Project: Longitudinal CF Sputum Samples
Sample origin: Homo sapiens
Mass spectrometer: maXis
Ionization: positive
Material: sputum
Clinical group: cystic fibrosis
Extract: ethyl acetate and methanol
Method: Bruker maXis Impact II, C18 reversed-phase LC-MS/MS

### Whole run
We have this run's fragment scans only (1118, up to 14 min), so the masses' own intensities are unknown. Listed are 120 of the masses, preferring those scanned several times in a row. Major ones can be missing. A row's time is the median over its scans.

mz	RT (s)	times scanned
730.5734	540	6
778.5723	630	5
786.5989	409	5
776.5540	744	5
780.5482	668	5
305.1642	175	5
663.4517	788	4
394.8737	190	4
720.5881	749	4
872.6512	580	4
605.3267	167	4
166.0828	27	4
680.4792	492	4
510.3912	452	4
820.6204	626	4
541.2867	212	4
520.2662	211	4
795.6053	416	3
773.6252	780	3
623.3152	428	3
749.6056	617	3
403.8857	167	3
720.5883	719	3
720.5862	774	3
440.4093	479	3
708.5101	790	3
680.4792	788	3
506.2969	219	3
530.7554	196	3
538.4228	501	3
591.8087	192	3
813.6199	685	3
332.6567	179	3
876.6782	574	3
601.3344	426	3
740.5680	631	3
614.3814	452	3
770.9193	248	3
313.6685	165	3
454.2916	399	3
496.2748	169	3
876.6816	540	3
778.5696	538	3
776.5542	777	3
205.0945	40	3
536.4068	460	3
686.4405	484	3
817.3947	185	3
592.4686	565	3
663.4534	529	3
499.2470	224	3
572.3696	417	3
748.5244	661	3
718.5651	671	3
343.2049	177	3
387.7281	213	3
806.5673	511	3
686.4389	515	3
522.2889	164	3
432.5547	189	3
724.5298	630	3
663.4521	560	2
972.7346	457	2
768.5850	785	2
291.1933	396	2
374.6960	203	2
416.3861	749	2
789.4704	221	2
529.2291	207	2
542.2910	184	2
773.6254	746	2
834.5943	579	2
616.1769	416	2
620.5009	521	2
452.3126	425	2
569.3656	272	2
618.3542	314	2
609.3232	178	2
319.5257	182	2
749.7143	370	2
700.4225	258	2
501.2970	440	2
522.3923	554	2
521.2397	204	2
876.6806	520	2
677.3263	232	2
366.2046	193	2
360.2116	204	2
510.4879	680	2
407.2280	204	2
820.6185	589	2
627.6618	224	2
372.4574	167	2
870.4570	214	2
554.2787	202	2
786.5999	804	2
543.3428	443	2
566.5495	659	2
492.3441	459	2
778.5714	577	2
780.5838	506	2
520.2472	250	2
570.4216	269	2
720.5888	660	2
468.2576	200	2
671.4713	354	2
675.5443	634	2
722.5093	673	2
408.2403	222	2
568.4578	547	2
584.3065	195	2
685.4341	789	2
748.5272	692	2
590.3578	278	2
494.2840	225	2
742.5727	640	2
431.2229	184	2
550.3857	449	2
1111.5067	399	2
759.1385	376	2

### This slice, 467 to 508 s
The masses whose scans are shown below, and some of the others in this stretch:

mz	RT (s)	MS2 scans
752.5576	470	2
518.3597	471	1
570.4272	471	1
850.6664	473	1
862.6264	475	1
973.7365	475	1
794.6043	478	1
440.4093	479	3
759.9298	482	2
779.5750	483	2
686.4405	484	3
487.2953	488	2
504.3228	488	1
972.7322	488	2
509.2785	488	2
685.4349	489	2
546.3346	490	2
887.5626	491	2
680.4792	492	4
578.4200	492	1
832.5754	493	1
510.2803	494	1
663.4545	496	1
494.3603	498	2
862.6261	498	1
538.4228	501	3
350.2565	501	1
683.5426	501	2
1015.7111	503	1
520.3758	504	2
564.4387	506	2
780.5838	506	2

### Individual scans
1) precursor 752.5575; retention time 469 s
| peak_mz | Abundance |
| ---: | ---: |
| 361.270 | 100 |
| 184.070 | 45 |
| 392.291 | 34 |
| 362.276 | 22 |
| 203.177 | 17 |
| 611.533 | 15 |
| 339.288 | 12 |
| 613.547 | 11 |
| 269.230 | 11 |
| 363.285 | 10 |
Ion formula C43H79NO7P+; adduct and structure open.
Peak formulas, by exact mass: 361.270 C23H37O3+; 339.288 C21H39O3+

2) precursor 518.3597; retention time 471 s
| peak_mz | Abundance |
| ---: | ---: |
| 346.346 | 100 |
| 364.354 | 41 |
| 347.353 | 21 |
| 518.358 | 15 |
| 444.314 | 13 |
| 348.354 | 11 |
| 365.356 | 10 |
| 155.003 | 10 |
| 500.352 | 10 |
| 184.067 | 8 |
Tentatively the lipid LPE O-22:3 (C27H52NO6P, [M+H]+). This scan alone may not settle the call.
Peak formulas, by exact mass: 518.358 C27H53NO6P+ (precursor); 500.352 C27H51NO5P+ loss of H2O; 364.354 C24H46NO+; 346.346 C24H44N+

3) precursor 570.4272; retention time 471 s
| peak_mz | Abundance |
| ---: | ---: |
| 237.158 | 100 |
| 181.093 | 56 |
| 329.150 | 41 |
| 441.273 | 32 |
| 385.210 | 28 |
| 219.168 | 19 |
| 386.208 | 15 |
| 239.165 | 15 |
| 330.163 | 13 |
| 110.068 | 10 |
Ion formula probably C34H56N3O4+. This ion alone may not settle the call.
Peak formulas, by exact mass: 441.273 C26H37N2O4+; 386.208 C21H28N3O4+; 385.210 C22H29N2O4+; 329.150 C18H21N2O4+; 237.158 C13H21N2O2+; 219.168 C10H23N2O3+

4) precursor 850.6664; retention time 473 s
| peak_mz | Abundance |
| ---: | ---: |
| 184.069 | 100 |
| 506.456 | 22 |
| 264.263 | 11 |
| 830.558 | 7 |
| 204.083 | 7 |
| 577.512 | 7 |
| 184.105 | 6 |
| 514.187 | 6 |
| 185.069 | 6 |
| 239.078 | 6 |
Ion formula probably C50H93NO7P+.

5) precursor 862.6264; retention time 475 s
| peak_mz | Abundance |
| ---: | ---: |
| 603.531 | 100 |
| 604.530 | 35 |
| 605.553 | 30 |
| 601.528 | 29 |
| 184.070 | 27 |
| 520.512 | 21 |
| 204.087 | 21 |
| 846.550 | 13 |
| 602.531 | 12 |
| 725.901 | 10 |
Tentatively the lipid Hex2Cer 34:1;O2 (C46H87NO13, [M+H]+). This scan alone may not settle the call.
Peak formulas, by exact mass: 605.553 C39H73O4+; 604.530 C38H70NO4+; 603.531 C39H71O4+; 520.512 C34H66NO2+; 204.087 C8H14NO5+

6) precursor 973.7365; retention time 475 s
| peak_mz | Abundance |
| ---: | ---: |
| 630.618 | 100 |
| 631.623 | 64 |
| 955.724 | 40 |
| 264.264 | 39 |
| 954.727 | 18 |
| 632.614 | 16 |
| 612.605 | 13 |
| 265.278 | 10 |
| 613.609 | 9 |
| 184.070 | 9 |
Likely the lipid Hex2Cer 42:2;O2 (C54H101NO13, [M+H]+). What was isolated is the M+1 isotope of that ion.

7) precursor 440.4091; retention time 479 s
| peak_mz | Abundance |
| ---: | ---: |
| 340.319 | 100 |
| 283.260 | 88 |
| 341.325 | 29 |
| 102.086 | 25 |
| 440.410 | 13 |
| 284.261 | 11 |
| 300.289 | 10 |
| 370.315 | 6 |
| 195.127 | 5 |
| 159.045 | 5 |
C27H54NO3+; most likely C27H53NO3 as [M+H]+. No structure assigned.
Chance of each structure for C27H53NO3 [M+H]+: CCCCCCCCCCCCCCCC(=O)OCCN1C(C)(C)CC(O)CC1(C)C (in silico), p=21%; other, p=79%
Peak formulas, by exact mass: 440.410 C27H54NO3+ (precursor); 340.319 C21H42NO2+; 300.289 C18H38NO2+; 283.260 C18H35O2+

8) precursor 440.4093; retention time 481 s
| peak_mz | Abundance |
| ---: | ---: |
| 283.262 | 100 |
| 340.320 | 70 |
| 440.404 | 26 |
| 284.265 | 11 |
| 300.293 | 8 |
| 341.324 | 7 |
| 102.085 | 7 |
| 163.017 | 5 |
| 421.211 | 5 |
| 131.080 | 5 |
Ion formula probably C27H54NO3+. This scan alone may not settle the call.
Peak formulas, by exact mass: 440.404 C27H54NO3+ (precursor); 340.320 C21H42NO2+; 283.262 C18H35O2+

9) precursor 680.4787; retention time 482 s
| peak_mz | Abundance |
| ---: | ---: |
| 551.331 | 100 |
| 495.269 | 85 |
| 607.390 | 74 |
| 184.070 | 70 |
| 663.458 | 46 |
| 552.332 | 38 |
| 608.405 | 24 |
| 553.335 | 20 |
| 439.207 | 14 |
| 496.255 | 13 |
Tentatively Tris(2,4-di-tert-butylphenyl)phosphate, CC(C)(C)c1ccc(OP(=O)(Oc2ccc(C(C)(C)C)cc2C(C)(C)C)Oc2ccc(C(C)(C)C)cc2C(C)(C)C)c(C(C)(C)C)c1 (C42H63O4P, [M+NH4]+).
Chance of each structure for C42H63O4P [M+NH4]+: Tris(2,4-di-tert-butylphenyl)phosphate, CC(C)(C)c1ccc(OP(=O)(Oc2ccc(C(C)(C)C)cc2C(C)(C)C)Oc2ccc(C(C)(C)C)cc2C(C)(C)C)c(C(C)(C)C)c1, p=57%; tris(3,5-ditert-butylphenyl) phosphate, CC(C)(C)c1cc(OP(=O)(Oc2cc(C(C)(C)C)cc(C(C)(C)C)c2)Oc2cc(C(C)(C)C)cc(C(C)(C)C)c2)cc(C(C)(C)C)c1, p=5%; other, p=38%
Peak formulas, by exact mass: 663.458 C42H64O4P+ loss of NH3; 607.390 C38H56O4P+ loss of C4H11N; 551.331 C34H48O4P+; 495.269 C30H40O4P+

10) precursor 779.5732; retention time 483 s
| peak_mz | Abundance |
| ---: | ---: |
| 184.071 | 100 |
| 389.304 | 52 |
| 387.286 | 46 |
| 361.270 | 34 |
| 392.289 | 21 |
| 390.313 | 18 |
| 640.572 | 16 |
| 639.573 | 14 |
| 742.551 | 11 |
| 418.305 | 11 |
Ion formula probably C45H81NO7P+. What was isolated is the M+1 isotope of that ion.

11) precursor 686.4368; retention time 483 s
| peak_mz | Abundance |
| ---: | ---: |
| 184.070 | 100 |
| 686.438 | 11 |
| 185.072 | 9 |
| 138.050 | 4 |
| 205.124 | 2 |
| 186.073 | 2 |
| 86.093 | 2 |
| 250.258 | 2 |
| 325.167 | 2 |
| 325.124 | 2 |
Ion formula probably C36H65NO9P+. This scan alone may not settle the call.

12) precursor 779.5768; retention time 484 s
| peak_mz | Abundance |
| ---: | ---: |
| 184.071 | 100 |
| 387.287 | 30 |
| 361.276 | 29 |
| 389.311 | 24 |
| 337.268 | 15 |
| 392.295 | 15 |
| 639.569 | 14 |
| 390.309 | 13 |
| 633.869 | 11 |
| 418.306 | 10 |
Ion formula probably C45H81NO7P+.

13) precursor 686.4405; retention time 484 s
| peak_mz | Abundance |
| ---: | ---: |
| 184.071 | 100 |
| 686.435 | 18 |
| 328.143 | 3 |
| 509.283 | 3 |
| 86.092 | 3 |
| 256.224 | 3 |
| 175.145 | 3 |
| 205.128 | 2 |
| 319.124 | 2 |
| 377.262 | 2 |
Tentatively the lipid PS 30:2 (C36H66NO10P, [M+H-H2O]+).

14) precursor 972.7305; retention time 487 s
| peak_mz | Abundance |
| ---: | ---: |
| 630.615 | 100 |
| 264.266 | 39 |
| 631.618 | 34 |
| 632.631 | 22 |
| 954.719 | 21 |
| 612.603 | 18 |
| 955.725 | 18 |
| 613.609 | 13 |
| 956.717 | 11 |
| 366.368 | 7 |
C54H102NO13+; most likely C54H101NO13 as [M+H]+. No structure assigned.
Peak formulas, by exact mass: 954.719 C54H100NO12+ loss of H2O; 632.631 C42H82NO2+; 630.615 C42H80NO2+; 613.609 C39H81O4+; 612.603 C42H78NO+; 264.266 C18H34N+

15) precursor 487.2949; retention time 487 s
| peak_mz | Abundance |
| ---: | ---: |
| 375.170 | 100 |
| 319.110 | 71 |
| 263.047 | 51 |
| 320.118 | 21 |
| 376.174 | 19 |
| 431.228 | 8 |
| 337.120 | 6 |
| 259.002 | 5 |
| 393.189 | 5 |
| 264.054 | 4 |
Tentatively CC(C)(C)c1cc2c(c(C(C)(C)C)c1)OP(=O)(O)Oc1c(cc(C(C)(C)C)cc1C(C)(C)C)C2 (C29H43O4P, [M+H]+).
Chance of each structure for C29H43O4P [M+H]+: CC(C)(C)c1cc2c(c(C(C)(C)C)c1)OP(=O)(O)Oc1c(cc(C(C)(C)C)cc1C(C)(C)C)C2, p=56%; other, p=44%
Peak formulas, by exact mass: 375.170 C21H28O4P+; 319.110 C17H20O4P+

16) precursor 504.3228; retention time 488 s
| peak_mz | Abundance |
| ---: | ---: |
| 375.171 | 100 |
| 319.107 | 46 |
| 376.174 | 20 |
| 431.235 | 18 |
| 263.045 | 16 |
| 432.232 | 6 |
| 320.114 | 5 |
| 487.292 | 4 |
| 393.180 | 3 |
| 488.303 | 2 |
Appears at about the same time as scan 15, and the two masses fit one molecule, C29H43O4P, as [M+H]+ there and [M+NH4]+ here. Tentatively CC(C)(C)c1cc2c(c(C(C)(C)C)c1)OP(=O)(O)Oc1c(cc(C(C)(C)C)cc1C(C)(C)C)C2 (C29H43O4P, [M+NH4]+).
Chance of each structure for C29H43O4P [M+NH4]+: CC(C)(C)c1cc2c(c(C(C)(C)C)c1)OP(=O)(O)Oc1c(cc(C(C)(C)C)cc1C(C)(C)C)C2, p=61%; other, p=39%
Peak formulas, by exact mass: 487.292 C29H44O4P+ loss of NH3; 432.232 C24H35NO4P+ loss of C5H12; 431.235 C25H36O4P+ loss of C4H11N; 375.171 C21H28O4P+; 319.107 C17H20O4P+; 263.045 C13H12O4P+

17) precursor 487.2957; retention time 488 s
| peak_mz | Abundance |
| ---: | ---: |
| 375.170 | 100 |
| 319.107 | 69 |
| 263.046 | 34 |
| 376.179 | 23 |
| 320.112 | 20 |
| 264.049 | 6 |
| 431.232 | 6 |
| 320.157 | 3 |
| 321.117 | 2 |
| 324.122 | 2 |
Tentatively CC(C)(C)c1cc2c(c(C(C)(C)C)c1)OP(=O)(O)Oc1c(cc(C(C)(C)C)cc1C(C)(C)C)C2 (C29H43O4P, [M+H]+). Class: Organic phosphoric acids and derivatives.
Chance of each structure for C29H43O4P [M+H]+: CC(C)(C)c1cc2c(c(C(C)(C)C)c1)OP(=O)(O)Oc1c(cc(C(C)(C)C)cc1C(C)(C)C)C2, p=51%; CC(C)(C)c1ccc2c(C(C)(C)C)c1Cc1c(C(C)(C)C)ccc(c1C(C)(C)C)OP(=O)(O)O2, p=4%; COP1(=O)Oc2c(cc(C(C)(C)C)cc2C(C)(C)C)-c2cc(C(C)(C)C)cc(C(C)(C)C)c2O1, p=4%; CC(C)(C)c1cc2c(c(C(C)(C)C)c1)Cc1c(cc(C(C)(C)C)cc1C(C)(C)C)OP(=O)(O)O2, p=4%; other, p=37%
Peak formulas, by exact mass: 431.232 C25H36O4P+ loss of C4H8; 375.170 C21H28O4P+; 319.107 C17H20O4P+

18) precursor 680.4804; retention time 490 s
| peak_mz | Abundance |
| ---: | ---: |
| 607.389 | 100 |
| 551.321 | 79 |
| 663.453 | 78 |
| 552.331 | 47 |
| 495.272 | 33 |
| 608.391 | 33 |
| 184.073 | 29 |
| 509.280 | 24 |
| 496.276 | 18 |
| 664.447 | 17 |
Ion formula probably C42H67NO4P+.
Peak formulas, by exact mass: 664.447 C41H63NO4P+ loss of CH4; 663.453 C42H64O4P+ loss of NH3; 607.389 C38H56O4P+ loss of C4H11N; 509.280 C31H42O4P+; 184.073 C5H15NO4P+

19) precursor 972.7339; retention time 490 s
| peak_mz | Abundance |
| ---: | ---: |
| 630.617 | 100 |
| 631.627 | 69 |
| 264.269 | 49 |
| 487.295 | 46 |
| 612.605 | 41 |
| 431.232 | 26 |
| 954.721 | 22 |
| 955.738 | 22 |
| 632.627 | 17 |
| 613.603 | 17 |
C54H102NO13+; most likely C54H101NO13 as [M+H]+. No structure assigned.
Peak formulas, by exact mass: 954.721 C54H100NO12+ loss of H2O; 632.627 C42H82NO2+; 630.617 C42H80NO2+; 612.605 C42H78NO+; 487.295 C36H39O+; 431.232 C32H31O+; 264.269 C18H34N+

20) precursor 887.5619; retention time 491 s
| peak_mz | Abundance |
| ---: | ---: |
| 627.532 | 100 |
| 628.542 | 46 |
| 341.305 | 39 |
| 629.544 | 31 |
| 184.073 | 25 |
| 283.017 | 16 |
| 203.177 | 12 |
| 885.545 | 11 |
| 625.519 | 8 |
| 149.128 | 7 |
Tentatively the lipid PI 38:4 (C47H83O13P, [M+H]+).
Peak formulas, by exact mass: 627.532 C41H71O4+; 341.305 C21H41O3+; 283.017 C15H8O4P+; 203.177 C15H23+

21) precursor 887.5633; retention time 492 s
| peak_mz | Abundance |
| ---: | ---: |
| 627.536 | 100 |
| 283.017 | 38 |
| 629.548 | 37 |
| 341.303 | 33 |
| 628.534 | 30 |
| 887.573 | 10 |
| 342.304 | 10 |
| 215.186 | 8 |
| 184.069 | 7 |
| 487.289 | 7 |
Likely the lipid PI 38:4 (C47H83O13P, [M+H]+). This scan alone may not settle the call.
Peak formulas, by exact mass: 629.548 C41H73O4+; 627.536 C41H71O4+; 487.289 C25H43O9+; 341.303 C21H41O3+; 283.017 C15H8O4P+

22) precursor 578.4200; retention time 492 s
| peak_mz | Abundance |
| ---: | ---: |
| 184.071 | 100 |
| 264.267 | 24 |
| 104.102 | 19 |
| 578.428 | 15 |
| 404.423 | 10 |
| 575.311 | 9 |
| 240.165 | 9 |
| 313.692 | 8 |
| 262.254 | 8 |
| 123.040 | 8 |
Tentatively the lipid LPC 22:1 (C30H60NO7P, [M+H]+). This scan alone may not settle the call.
Peak formulas, by exact mass: 404.423 C28H54N+; 264.267 C18H34N+; 262.254 C18H32N+; 184.071 C5H15NO4P+

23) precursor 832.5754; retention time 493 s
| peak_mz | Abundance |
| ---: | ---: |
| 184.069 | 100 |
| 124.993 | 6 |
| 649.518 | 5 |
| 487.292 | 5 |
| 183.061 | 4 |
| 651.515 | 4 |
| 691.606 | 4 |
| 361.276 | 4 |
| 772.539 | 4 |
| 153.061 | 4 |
Ion formula probably C48H83NO8P+. This scan alone may not settle the call.

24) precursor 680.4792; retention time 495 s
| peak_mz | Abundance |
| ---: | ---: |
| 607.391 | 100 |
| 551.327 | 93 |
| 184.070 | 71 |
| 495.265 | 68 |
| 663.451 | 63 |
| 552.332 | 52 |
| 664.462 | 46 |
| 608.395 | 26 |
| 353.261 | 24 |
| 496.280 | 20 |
Tentatively Tris(2,4-di-tert-butylphenyl)phosphate, CC(C)(C)c1ccc(OP(=O)(Oc2ccc(C(C)(C)C)cc2C(C)(C)C)Oc2ccc(C(C)(C)C)cc2C(C)(C)C)c(C(C)(C)C)c1 (C42H63O4P, [M+NH4]+).
Chance of each structure for C42H63O4P [M+NH4]+: Tris(2,4-di-tert-butylphenyl)phosphate, CC(C)(C)c1ccc(OP(=O)(Oc2ccc(C(C)(C)C)cc2C(C)(C)C)Oc2ccc(C(C)(C)C)cc2C(C)(C)C)c(C(C)(C)C)c1, p=58%; tris(3,5-ditert-butylphenyl) phosphate, CC(C)(C)c1cc(OP(=O)(Oc2cc(C(C)(C)C)cc(C(C)(C)C)c2)Oc2cc(C(C)(C)C)cc(C(C)(C)C)c2)cc(C(C)(C)C)c1, p=5%; other, p=37%
Peak formulas, by exact mass: 663.451 C42H64O4P+ loss of NH3; 607.391 C38H56O4P+ loss of C4H11N; 551.327 C34H48O4P+; 495.265 C30H40O4P+

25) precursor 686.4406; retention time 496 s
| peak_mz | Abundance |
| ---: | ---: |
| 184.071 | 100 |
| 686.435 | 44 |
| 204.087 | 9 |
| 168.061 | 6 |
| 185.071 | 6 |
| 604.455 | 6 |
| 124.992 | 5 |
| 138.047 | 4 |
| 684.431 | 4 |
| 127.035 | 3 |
Ion formula probably C36H65NO9P+. This scan alone may not settle the call.

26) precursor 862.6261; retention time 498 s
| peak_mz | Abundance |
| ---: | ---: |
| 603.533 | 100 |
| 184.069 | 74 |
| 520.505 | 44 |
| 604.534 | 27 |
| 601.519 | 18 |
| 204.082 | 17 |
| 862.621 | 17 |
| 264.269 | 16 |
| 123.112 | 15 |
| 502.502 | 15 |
Tentatively the lipid PC 42:5;O (C50H90NO9P, [M+H-H2O]+).
Peak formulas, by exact mass: 862.621 C50H89NO8P+ (precursor); 603.533 C39H71O4+; 601.519 C39H69O4+; 520.505 C34H66NO2+; 502.502 C34H64NO+; 264.269 C18H34N+

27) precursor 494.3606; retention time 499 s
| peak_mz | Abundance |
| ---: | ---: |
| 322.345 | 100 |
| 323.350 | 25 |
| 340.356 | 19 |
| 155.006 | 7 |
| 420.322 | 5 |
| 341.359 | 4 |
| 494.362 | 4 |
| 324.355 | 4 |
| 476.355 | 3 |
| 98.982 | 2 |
C25H52NO6P, seen as [M+H]+: LPE O-20:1.
Peak formulas, by exact mass: 494.362 C25H53NO6P+ (precursor); 420.322 C22H47NO4P+ loss of C3H6O2; 340.356 C22H46NO+; 322.345 C22H44N+

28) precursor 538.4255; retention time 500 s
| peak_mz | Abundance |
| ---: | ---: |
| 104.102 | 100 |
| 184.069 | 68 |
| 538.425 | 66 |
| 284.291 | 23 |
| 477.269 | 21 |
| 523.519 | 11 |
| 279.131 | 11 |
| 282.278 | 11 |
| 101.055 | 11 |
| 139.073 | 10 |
Ion formula C28H61NO6P+; adduct and structure open. This scan alone may not settle the call. Much of the strong signal is not assigned to this ion.

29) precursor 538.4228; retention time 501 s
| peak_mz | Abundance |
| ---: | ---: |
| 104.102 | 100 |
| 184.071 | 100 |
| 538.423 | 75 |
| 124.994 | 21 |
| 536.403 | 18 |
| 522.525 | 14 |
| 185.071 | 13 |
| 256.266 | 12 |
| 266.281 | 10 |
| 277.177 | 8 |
Ion formula C28H61NO6P+; adduct and structure open. This scan alone may not settle the call.

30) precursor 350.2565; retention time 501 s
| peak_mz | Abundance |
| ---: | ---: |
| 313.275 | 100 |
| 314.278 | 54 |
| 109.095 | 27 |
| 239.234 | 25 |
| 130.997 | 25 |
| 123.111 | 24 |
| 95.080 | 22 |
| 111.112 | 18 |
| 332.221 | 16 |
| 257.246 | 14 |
Precursor loses HCl to 314.278.

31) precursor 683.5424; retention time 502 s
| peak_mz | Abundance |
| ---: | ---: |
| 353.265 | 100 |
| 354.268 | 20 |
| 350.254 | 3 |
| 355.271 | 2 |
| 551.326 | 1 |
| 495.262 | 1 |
Ion formula C38H76NaO8+; adduct and structure open.

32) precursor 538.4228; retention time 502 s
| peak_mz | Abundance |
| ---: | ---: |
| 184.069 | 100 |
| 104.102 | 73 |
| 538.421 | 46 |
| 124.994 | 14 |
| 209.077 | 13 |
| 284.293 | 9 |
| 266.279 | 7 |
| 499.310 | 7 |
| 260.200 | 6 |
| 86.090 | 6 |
Ion formula probably C28H61NO6P+. Much of the strong signal is not assigned to this ion.

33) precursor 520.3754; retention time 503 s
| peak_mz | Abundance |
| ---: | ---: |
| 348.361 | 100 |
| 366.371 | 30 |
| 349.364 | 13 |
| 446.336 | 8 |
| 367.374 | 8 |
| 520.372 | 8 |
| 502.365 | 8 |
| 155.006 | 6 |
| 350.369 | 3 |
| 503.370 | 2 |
Likely the lipid LPE O-22:2 (C27H54NO6P, [M+H]+).
Peak formulas, by exact mass: 520.372 C27H55NO6P+ (precursor); 502.365 C27H53NO5P+ loss of H2O; 446.336 C24H49NO4P+ loss of C3H6O2; 366.371 C24H48NO+; 348.361 C24H46N+

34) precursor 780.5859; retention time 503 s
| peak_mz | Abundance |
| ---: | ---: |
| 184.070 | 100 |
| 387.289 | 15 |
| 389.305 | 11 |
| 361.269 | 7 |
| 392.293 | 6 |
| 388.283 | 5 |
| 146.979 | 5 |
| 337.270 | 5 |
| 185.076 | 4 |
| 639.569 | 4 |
Ion formula probably C45H83NO7P+.

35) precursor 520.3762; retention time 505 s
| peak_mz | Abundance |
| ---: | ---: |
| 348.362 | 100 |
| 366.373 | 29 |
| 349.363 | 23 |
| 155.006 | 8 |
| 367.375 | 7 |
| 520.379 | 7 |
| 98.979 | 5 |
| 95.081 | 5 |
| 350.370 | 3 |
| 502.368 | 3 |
Likely the lipid LPE O-22:2 (C27H54NO6P, [M+H]+).
Peak formulas, by exact mass: 520.379 C27H55NO6P+ (precursor); 366.373 C24H48NO+; 348.362 C24H46N+

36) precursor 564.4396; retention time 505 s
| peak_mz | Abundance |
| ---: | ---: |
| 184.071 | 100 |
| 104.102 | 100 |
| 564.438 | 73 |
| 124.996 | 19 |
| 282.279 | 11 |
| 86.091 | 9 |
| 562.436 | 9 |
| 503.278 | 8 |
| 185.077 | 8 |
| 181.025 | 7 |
Ion formula C30H63NO6P+; adduct and structure open. This scan alone may not settle the call. Much of the strong signal is not assigned to this ion.

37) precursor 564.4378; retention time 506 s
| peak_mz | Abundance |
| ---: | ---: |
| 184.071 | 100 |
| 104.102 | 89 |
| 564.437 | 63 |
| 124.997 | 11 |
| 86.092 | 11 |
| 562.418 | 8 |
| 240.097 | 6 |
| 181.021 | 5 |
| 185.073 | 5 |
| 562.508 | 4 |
Ion formula C30H63NO6P+; adduct and structure open. This scan alone may not settle the call. Much of the strong signal is not assigned to this ion.

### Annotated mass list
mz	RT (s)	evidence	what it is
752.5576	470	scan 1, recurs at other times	C43H79NO7P+ (perhaps background, or a peak's tail)
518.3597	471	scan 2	tentatively LPE O-22:3, C27H52NO6P [M+H]+
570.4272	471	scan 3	tentatively C34H56N3O4+
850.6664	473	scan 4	tentatively C50H93NO7P+
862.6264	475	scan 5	tentatively Hex2Cer 34:1;O2, C46H87NO13 [M+H]+
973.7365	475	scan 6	perhaps an isotope peak of C54H102NO13+
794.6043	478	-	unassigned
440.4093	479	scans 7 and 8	probably C27H53NO3 [M+H]+
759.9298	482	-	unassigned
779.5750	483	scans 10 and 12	perhaps an isotope peak of C45H81NO7P+
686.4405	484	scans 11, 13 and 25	tentatively PS 30:2, C36H66NO10P [M+H-H2O]+
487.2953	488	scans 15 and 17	tentatively CC(C)(C)c1cc2c(c(C(C)(C)C)c1)OP(=O)(O)Oc1c(cc(C(C)(C)C)cc1C(C)(C)C)C2, C29H43O4P [M+H]+, usually a lab contaminant
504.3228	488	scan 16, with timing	probably [M+NH4]+ of the molecule that gives 487.2953 (C29H43O4P), usually a lab contaminant
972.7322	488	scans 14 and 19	probably C54H101NO13 [M+H]+
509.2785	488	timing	probably [M+Na]+ of the molecule that gives 487.2953 (C29H43O4P), usually a lab contaminant
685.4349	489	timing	probably [M+Na]+ of the molecule that gives 680.4792 (tentatively Tris(2,4-di-tert-butylphenyl)phosphate), usually a lab contaminant
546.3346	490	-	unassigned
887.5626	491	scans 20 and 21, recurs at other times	likely PI 38:4, C47H83O13P [M+H]+ (perhaps background, or a peak's tail)
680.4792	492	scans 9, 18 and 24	tentatively Tris(2,4-di-tert-butylphenyl)phosphate, C42H63O4P [M+NH4]+, usually a lab contaminant
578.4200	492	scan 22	tentatively LPC 22:1, C30H60NO7P [M+H]+
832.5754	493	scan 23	tentatively C48H83NO8P+
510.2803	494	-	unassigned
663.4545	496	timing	probably [M+H]+ of the molecule that gives 680.4792 (tentatively Tris(2,4-di-tert-butylphenyl)phosphate), usually a lab contaminant
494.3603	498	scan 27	putatively LPE O-20:1, C25H52NO6P [M+H]+
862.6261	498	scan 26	tentatively PC 42:5;O, C50H90NO9P [M+H-H2O]+
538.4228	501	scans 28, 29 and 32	probably C28H61NO6P+ (the spectrum may be mixed)
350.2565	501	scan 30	unassigned
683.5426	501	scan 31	C38H76NaO8+
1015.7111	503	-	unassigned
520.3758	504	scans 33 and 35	likely LPE O-22:2, C27H54NO6P [M+H]+
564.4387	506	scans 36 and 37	probably C30H63NO6P+ (the spectrum may be mixed)
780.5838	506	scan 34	tentatively C45H83NO7P+

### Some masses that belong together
- At 488 s, 3 masses probably come from one molecule, tentatively CC(C)(C)c1cc2c(c(C(C)(C)C)c1)OP(=O)(O)Oc1c(cc(C(C)(C)C)cc1C(C)(C)C)C2 (C29H43O4P), usually a lab contaminant: 487.2953 [M+H]+, 509.2785 [M+Na]+ and 504.3228 [M+NH4]+.
- At 492 s, 3 masses probably come from one molecule, tentatively Tris(2,4-di-tert-butylphenyl)phosphate (C42H63O4P), usually a lab contaminant: 680.4792 [M+NH4]+, 663.4545 [M+H]+ and 685.4349 [M+Na]+.